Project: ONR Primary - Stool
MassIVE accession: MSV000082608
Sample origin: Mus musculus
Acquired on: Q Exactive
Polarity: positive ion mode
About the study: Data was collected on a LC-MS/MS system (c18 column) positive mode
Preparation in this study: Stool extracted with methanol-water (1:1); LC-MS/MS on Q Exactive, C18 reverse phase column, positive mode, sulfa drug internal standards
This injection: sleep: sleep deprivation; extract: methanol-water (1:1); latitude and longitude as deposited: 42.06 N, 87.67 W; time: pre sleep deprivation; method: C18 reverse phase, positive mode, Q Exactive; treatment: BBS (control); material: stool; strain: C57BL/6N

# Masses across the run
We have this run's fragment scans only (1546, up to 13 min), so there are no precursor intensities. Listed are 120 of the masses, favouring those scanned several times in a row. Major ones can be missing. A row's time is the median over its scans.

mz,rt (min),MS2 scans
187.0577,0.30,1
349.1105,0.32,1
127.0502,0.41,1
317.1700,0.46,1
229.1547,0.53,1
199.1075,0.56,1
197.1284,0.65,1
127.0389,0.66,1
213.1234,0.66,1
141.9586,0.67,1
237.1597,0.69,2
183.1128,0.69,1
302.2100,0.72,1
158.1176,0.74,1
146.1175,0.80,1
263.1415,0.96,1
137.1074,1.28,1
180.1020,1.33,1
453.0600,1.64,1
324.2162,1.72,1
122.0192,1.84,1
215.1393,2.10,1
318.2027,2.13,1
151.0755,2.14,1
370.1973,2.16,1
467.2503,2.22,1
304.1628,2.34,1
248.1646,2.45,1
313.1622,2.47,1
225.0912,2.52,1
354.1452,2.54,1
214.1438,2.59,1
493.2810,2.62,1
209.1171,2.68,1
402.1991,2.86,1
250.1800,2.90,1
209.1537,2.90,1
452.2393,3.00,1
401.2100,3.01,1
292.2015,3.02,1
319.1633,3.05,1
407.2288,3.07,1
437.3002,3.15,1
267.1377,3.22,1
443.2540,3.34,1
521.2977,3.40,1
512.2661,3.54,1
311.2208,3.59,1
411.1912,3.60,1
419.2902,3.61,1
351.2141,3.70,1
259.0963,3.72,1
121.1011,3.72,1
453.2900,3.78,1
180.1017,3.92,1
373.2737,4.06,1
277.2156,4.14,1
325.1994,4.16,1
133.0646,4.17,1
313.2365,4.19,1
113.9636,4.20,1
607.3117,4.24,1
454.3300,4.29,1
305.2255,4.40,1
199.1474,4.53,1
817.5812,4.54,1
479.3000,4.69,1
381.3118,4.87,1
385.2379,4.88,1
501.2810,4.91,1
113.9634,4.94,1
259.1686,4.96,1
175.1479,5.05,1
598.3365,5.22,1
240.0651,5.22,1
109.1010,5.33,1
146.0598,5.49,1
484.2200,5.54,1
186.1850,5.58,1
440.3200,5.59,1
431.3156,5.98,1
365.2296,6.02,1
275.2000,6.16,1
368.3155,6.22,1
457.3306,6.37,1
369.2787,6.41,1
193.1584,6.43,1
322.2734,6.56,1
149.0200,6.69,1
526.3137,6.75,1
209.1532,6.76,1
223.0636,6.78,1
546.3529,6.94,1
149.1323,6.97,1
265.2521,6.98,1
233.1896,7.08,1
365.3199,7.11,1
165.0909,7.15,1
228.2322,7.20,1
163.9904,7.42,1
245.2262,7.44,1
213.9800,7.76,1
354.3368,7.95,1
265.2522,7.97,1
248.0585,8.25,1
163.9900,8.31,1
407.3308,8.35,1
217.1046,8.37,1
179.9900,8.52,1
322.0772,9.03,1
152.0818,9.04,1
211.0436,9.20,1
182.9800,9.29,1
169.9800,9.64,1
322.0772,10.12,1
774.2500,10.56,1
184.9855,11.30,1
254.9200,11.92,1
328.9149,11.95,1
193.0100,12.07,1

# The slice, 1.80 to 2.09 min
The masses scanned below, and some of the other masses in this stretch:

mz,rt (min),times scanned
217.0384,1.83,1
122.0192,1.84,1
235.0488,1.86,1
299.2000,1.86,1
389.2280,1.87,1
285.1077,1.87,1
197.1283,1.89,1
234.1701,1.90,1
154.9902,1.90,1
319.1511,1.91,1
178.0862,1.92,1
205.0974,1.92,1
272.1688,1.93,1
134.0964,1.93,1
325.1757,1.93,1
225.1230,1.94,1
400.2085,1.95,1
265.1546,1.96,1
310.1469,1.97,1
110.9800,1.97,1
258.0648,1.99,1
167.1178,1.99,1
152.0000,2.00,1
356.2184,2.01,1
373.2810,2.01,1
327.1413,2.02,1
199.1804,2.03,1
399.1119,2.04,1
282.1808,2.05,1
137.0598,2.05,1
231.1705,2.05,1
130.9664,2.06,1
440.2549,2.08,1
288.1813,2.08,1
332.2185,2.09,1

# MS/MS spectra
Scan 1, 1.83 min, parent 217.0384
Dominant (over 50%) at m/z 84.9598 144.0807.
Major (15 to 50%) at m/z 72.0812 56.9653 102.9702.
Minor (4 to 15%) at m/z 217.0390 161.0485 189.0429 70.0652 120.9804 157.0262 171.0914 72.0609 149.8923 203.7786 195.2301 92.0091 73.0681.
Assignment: Low-mass fragments fit 70.0652 C4H8N+.

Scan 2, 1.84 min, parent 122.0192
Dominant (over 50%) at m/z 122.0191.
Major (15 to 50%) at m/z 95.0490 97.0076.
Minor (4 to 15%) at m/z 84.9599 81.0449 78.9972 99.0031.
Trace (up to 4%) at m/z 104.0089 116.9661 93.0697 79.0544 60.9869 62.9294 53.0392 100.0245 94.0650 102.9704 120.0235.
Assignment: Neutral losses: H2O to 104.0089.

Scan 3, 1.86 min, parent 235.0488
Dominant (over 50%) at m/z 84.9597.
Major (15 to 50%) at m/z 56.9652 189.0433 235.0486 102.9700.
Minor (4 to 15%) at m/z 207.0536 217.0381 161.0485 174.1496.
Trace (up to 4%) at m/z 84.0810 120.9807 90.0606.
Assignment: Probably not a sample metabolite as such: calcium adduct ion, CaC7H15O6+.

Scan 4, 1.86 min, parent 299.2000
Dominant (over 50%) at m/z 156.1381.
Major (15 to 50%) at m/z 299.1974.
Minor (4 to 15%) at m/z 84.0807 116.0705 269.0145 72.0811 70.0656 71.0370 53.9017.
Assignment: Low-mass fragments fit 84.0807 C5H10N+, 72.0811 C4H10N+, 70.0656 C4H8N+.

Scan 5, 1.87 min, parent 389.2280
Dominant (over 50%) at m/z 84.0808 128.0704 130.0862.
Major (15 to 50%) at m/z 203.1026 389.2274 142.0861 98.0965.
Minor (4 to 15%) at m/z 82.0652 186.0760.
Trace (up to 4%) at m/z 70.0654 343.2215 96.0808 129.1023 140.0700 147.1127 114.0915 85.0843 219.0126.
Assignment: Likely formula C18H32N2O7 ([M+H]+, ion C18H33N2O7+). Likely class: Carboxylic acids and derivatives.
Peaks: 82.0652 = C5H8N+; 84.0808 = C5H10N+; 98.0965 = C6H12N+; 128.0704 = C6H10NO2+; 130.0862 = C6H12NO2+; 142.0861 = C7H12NO2+; 186.0760 = C8H12NO4+; 203.1026 = C8H15N2O4+; 389.2274 = C18H33N2O7+ (precursor)

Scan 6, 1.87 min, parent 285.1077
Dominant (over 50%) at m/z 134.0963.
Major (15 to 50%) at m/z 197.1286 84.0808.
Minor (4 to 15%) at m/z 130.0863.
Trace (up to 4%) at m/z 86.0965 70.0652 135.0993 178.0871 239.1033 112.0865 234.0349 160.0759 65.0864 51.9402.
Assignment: C12H17N2O6+ fits the precursor's mass; [M+H]+ of C12H16N2O6. Structure not assigned.
Peaks: 84.0808 = C5H10N+; 130.0863 = C6H12NO2+; 134.0963 = C9H12N+; 197.1286 = C10H17N2O2+ (loss of C2O4)

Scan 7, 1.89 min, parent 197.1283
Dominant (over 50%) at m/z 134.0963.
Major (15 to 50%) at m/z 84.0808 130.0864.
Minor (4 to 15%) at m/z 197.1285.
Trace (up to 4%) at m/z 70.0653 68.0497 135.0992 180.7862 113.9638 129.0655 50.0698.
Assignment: Composition C10H17N2O2+; not identified further. Likely class: Carboxylic acids and derivatives.
Peaks: 84.0808 = C5H10N+; 130.0864 = C6H12NO2+ (loss of C4H5N); 134.0963 = C9H12N+ (loss of CH5NO2); 197.1285 = C10H17N2O2+ (precursor)

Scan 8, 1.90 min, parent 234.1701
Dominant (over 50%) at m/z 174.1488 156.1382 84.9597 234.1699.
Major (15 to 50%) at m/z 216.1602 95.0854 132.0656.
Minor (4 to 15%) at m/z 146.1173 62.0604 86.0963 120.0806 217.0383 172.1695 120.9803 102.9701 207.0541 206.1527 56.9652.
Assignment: Likely formula C11H23NO4 ([M+H]+, ion C11H24NO4+).
Peaks: 62.0604 = C2H8NO+; 86.0963 = C5H12N+; 95.0854 = C7H11+; 120.0806 = C8H10N+; 132.0656 = C5H10NO3+; 146.1173 = C7H16NO2+ (loss of C4H8O2); 156.1382 = C9H18NO+ (loss of C2H6O3); 172.1695 = C10H22NO+ (loss of CH2O3); 174.1488 = C9H20NO2+ (loss of C2H4O2); 216.1602 = C11H22NO3+ (loss of H2O); 234.1699 = C11H24NO4+ (precursor)

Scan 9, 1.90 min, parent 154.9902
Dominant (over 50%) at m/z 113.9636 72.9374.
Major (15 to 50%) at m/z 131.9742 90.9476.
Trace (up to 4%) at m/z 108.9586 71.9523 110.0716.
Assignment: Likely inorganic or metal-containing ion.

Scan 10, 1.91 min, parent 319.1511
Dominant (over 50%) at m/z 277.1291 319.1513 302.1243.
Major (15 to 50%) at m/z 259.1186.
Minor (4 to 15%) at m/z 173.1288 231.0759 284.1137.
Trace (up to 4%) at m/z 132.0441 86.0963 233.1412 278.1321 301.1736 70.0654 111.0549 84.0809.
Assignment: Best ion formula, uncertain: C14H19N6O3+.
Peaks: 231.0759 = C12H11N2O3+ (loss of C2H8N4); 259.1186 = C13H15N4O2+ (loss of CH4N2O); 277.1291 = C13H17N4O3+ (loss of CH2N2); 284.1137 = C14H14N5O2+ (loss of H2O + NH3); 302.1243 = C14H16N5O3+ (loss of NH3); 319.1513 = C14H19N6O3+ (precursor)

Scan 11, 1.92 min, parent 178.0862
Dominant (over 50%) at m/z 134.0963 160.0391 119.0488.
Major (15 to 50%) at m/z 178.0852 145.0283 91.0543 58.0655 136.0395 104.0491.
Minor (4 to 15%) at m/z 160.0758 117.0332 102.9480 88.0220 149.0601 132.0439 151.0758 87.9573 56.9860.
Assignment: Composition C10H12NO2+; not identified further.
Structure candidates for C10H13NO3 [M+H-H2O]+, most likely first: 0.18 N-Acetyldopamine, CC(=O)NCCc1ccc(O)c(O)c1; 0.82 not listed
Peaks: 58.0655 = C3H8N+; 91.0543 = C7H7+ (loss of C3H5NO2); 104.0491 = C7H6N+ (loss of C3H6O2); 117.0332 = C8H5O+ (loss of C2H7NO); 119.0488 = C8H7O+ (loss of C2H5NO); 132.0439 = C8H6NO+ (loss of C2H6O); 134.0963 = C9H12N+ (loss of CO2); 136.0395 = C7H6NO2+ (loss of C3H6); 149.0601 = C9H9O2+ (loss of CH3N); 151.0758 = C9H11O2+ (loss of HCN); 160.0758 = C10H10NO+ (loss of H2O); 178.0852 = C10H12NO2+ (precursor)

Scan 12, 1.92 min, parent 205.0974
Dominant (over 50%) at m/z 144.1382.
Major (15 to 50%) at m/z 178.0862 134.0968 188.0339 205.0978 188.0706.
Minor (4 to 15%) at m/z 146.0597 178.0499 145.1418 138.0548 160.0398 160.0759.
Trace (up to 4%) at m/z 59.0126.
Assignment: Neutral losses: NH3 to 188.0706, HCN to 178.0862. Low-mass fragments fit 138.0548 C7H8NO2+, 134.0968 C9H12N+.

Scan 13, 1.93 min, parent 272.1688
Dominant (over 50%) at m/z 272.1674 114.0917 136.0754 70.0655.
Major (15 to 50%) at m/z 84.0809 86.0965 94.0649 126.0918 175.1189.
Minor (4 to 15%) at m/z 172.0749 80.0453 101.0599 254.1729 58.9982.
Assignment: Low-mass fragments fit 126.0918 C7H12NO+, 114.0917 C6H12NO+, 101.0599 C5H9O2+, 94.0649 C6H8N+, 86.0965 C5H12N+, 84.0809 C5H10N+, 70.0655 C4H8N+. Often a marker: 86.0965 (leucine or isoleucine immonium), 84.0809 (lysine or pipecolate immonium), 70.0655 (proline immonium); isomers are possible.

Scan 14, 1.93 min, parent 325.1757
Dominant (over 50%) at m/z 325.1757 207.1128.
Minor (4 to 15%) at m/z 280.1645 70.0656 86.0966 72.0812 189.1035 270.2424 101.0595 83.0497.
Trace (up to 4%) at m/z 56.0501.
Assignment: Best ion formula, uncertain: C16H25N2O5+. A better scan would help confirm this.
Peaks: 56.0501 = C3H6N+; 70.0656 = C4H8N+; 72.0812 = C4H10N+; 83.0497 = C5H7O+; 86.0966 = C5H12N+; 101.0595 = C5H9O2+; 207.1128 = C11H15N2O2+; 325.1757 = C16H25N2O5+ (precursor)

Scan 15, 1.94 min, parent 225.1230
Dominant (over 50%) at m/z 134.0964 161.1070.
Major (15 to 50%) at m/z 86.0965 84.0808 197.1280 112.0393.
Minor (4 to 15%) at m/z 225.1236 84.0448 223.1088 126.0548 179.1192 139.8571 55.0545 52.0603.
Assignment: Likely formula C11H16N2O3 ([M+H]+, ion C11H17N2O3+). Likely class: Carboxylic acids and derivatives.
Structure candidates for C11H16N2O3 [M+H]+, most likely first: 0.32 2-amino-6-(2-formylpyrrol-1-yl)hexanoic acid, NC(CCCCn1cccc1C=O)C(=O)O; 0.68 not listed
Peaks: 55.0545 = C4H7+; 84.0448 = C4H6NO+; 84.0808 = C5H10N+; 86.0965 = C5H12N+; 112.0393 = C5H6NO2+; 126.0548 = C6H8NO2+ (loss of C5H9NO); 134.0964 = C9H12N+ (loss of C2H5NO3); 161.1070 = C10H13N2+ (loss of CH2O2 + H2O); 197.1280 = C10H17N2O2+ (loss of CO); 225.1236 = C11H17N2O3+ (precursor)

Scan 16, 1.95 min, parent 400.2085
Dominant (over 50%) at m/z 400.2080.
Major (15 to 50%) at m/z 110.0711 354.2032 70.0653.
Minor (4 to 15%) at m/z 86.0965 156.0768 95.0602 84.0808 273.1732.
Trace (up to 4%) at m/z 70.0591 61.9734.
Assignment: Neutral losses: CH2O2 to 354.2032. Low-mass fragments fit 156.0768 C6H10N3O2+, 110.0711 C5H8N3+, 95.0602 C5H7N2+, 86.0965 C5H12N+, 84.0808 C5H10N+, 70.0653 C4H8N+. Often a marker: 110.0711 (histidine immonium), 86.0965 (leucine or isoleucine immonium), 70.0653 (proline immonium); isomers are possible. Candidate ion formulas, none certain: C18H30N3O7+ 0.23.

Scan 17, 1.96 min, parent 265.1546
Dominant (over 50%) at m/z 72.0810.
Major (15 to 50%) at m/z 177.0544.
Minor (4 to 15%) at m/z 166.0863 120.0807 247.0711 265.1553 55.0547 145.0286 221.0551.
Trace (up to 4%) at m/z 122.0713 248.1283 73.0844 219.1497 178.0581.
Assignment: [M+H]+ of C14H20N2O3: Feruloylputrescine, COc1cc(C=CC(=O)NCCCCN)ccc1O. Likely class: Cinnamic acids and derivatives.
Structure candidates for C14H20N2O3 [M+H]+, most likely first: 0.91 Feruloylputrescine, COc1cc(C=CC(=O)NCCCCN)ccc1O; 0.09 not listed
Peaks: 55.0547 = C4H7+; 72.0810 = C4H10N+; 120.0807 = C8H10N+; 145.0286 = C9H5O2+; 166.0863 = C9H12NO2+ (loss of C5H9NO); 177.0544 = C10H9O3+ feruloyl acylium; 265.1553 = C14H21N2O3+ (precursor)

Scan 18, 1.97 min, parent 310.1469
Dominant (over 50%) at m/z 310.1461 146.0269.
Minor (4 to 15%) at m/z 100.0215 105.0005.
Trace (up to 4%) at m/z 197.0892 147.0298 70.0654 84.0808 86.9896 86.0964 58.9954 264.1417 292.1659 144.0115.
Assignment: Best ion formula, uncertain: C16H24NO3S+. A better scan would help confirm this.
Peaks: 100.0215 = C4H6NS+; 105.0005 = C3H5O2S+; 146.0269 = C5H8NO2S+; 310.1461 = C16H24NO3S+ (precursor)

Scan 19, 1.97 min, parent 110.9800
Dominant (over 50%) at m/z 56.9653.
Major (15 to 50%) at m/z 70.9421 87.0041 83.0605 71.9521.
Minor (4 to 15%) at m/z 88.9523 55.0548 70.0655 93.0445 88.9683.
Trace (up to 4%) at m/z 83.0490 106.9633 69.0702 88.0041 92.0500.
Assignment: Not annotated.

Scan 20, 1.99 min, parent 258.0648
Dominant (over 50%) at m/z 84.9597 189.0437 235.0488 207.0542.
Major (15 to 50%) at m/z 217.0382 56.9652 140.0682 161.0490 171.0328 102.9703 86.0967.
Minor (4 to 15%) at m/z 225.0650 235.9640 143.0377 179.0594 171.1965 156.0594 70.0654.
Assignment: Low-mass fragments fit 86.0967 C5H12N+, 70.0654 C4H8N+. Often a marker: 86.0967 (leucine or isoleucine immonium); isomers are possible.

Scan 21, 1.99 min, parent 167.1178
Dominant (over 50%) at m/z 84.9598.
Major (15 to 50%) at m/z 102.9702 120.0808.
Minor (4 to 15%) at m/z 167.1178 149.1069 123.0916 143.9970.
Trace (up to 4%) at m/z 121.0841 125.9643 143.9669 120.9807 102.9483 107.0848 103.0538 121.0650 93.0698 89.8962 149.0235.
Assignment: Composition C9H15N2O+; not identified further. A better scan would help confirm this. Some main peaks are unassigned, so the spectrum may be mixed.

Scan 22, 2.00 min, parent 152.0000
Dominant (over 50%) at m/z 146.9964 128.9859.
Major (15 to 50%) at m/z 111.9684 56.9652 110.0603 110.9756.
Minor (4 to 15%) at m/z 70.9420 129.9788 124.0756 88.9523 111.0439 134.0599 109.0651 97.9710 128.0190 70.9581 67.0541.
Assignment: Unknown.

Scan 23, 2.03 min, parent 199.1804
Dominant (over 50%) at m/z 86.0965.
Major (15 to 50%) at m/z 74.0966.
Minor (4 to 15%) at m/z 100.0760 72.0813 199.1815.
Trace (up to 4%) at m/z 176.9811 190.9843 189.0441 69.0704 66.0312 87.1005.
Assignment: Composition C11H23N2O+; not identified further.
Peaks: 72.0813 = C4H10N+; 74.0966 = C4H12N+; 86.0965 = C5H12N+; 100.0760 = C5H10NO+ (loss of C6H13N); 199.1815 = C11H23N2O+ (precursor)

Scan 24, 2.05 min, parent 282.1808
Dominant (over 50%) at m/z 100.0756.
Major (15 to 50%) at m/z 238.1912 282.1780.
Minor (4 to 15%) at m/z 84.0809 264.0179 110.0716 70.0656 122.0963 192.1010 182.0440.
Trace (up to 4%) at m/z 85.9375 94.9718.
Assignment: Composition C14H24N3O3+; not identified further.
Peaks: 70.0656 = C4H8N+; 84.0809 = C5H10N+; 100.0756 = C5H10NO+; 110.0716 = C5H8N3+; 122.0963 = C8H12N+; 192.1010 = C11H14NO2+ (loss of C3H10N2O); 238.1912 = C13H24N3O+ (loss of CO2); 282.1780 = C14H24N3O3+ (precursor)

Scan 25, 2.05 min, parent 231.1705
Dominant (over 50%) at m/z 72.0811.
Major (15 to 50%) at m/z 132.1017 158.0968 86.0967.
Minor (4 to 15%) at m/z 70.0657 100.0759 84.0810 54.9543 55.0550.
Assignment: Likely formula C11H22N2O3 ([M+H]+, ion C11H23N2O3+). Likely class: Carboxylic acids and derivatives.
Structure candidates for C11H22N2O3 [M+H]+, most likely first: 0.08 Valylleucine, CC(C)CC(NC(=O)C(N)C(C)C)C(=O)O; 0.05 ValylIsoleucine, CCC(C)C(NC(=O)C(N)C(C)C)C(=O)O; 0.87 not listed
Peaks: 55.0550 = C4H7+; 70.0657 = C4H8N+; 72.0811 = C4H10N+; 84.0810 = C5H10N+; 86.0967 = C5H12N+; 100.0759 = C5H10NO+; 132.1017 = C6H14NO2+ (loss of C5H9NO)

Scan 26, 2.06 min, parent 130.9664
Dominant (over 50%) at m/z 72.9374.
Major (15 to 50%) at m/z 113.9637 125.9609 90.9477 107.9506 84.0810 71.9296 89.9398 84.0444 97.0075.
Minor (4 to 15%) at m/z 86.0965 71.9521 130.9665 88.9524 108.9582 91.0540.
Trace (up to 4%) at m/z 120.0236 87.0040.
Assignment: Likely inorganic or metal-containing ion.

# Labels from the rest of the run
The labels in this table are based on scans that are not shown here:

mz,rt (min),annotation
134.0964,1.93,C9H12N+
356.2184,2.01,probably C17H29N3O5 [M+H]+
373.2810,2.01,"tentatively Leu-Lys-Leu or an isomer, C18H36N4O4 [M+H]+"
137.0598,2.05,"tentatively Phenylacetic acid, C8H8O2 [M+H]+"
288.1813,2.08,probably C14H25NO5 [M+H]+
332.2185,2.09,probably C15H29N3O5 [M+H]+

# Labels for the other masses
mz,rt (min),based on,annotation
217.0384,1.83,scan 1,unknown
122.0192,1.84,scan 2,unknown
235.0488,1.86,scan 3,probably a calcium adduct ion
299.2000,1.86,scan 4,unknown
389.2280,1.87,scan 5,probably C18H32N2O7 [M+H]+
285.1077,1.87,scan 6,probably C12H16N2O6 [M+H]+
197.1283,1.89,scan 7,C10H17N2O2+
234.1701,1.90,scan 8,probably C11H23NO4 [M+H]+
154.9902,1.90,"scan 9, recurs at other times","probably an inorganic or metal-containing ion (perhaps background, or a peak's tail)"
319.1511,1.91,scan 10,tentatively C14H19N6O3+
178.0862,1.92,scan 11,C10H12NO2+
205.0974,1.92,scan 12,unknown
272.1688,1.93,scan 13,unknown
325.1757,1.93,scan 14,tentatively C16H25N2O5+
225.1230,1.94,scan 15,probably C11H16N2O3 [M+H]+
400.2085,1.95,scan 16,unknown
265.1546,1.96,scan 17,"Feruloylputrescine, C14H20N2O3 [M+H]+"
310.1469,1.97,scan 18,tentatively C16H24NO3S+
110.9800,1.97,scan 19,unknown
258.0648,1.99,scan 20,unknown
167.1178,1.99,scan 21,probably C9H15N2O+ (the spectrum may be mixed)
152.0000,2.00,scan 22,unknown
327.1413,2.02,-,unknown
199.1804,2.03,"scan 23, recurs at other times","C11H23N2O+ (perhaps background, or a peak's tail)"
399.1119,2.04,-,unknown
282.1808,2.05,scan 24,C14H24N3O3+
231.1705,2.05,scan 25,probably C11H22N2O3 [M+H]+
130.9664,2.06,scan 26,probably an inorganic or metal-containing ion
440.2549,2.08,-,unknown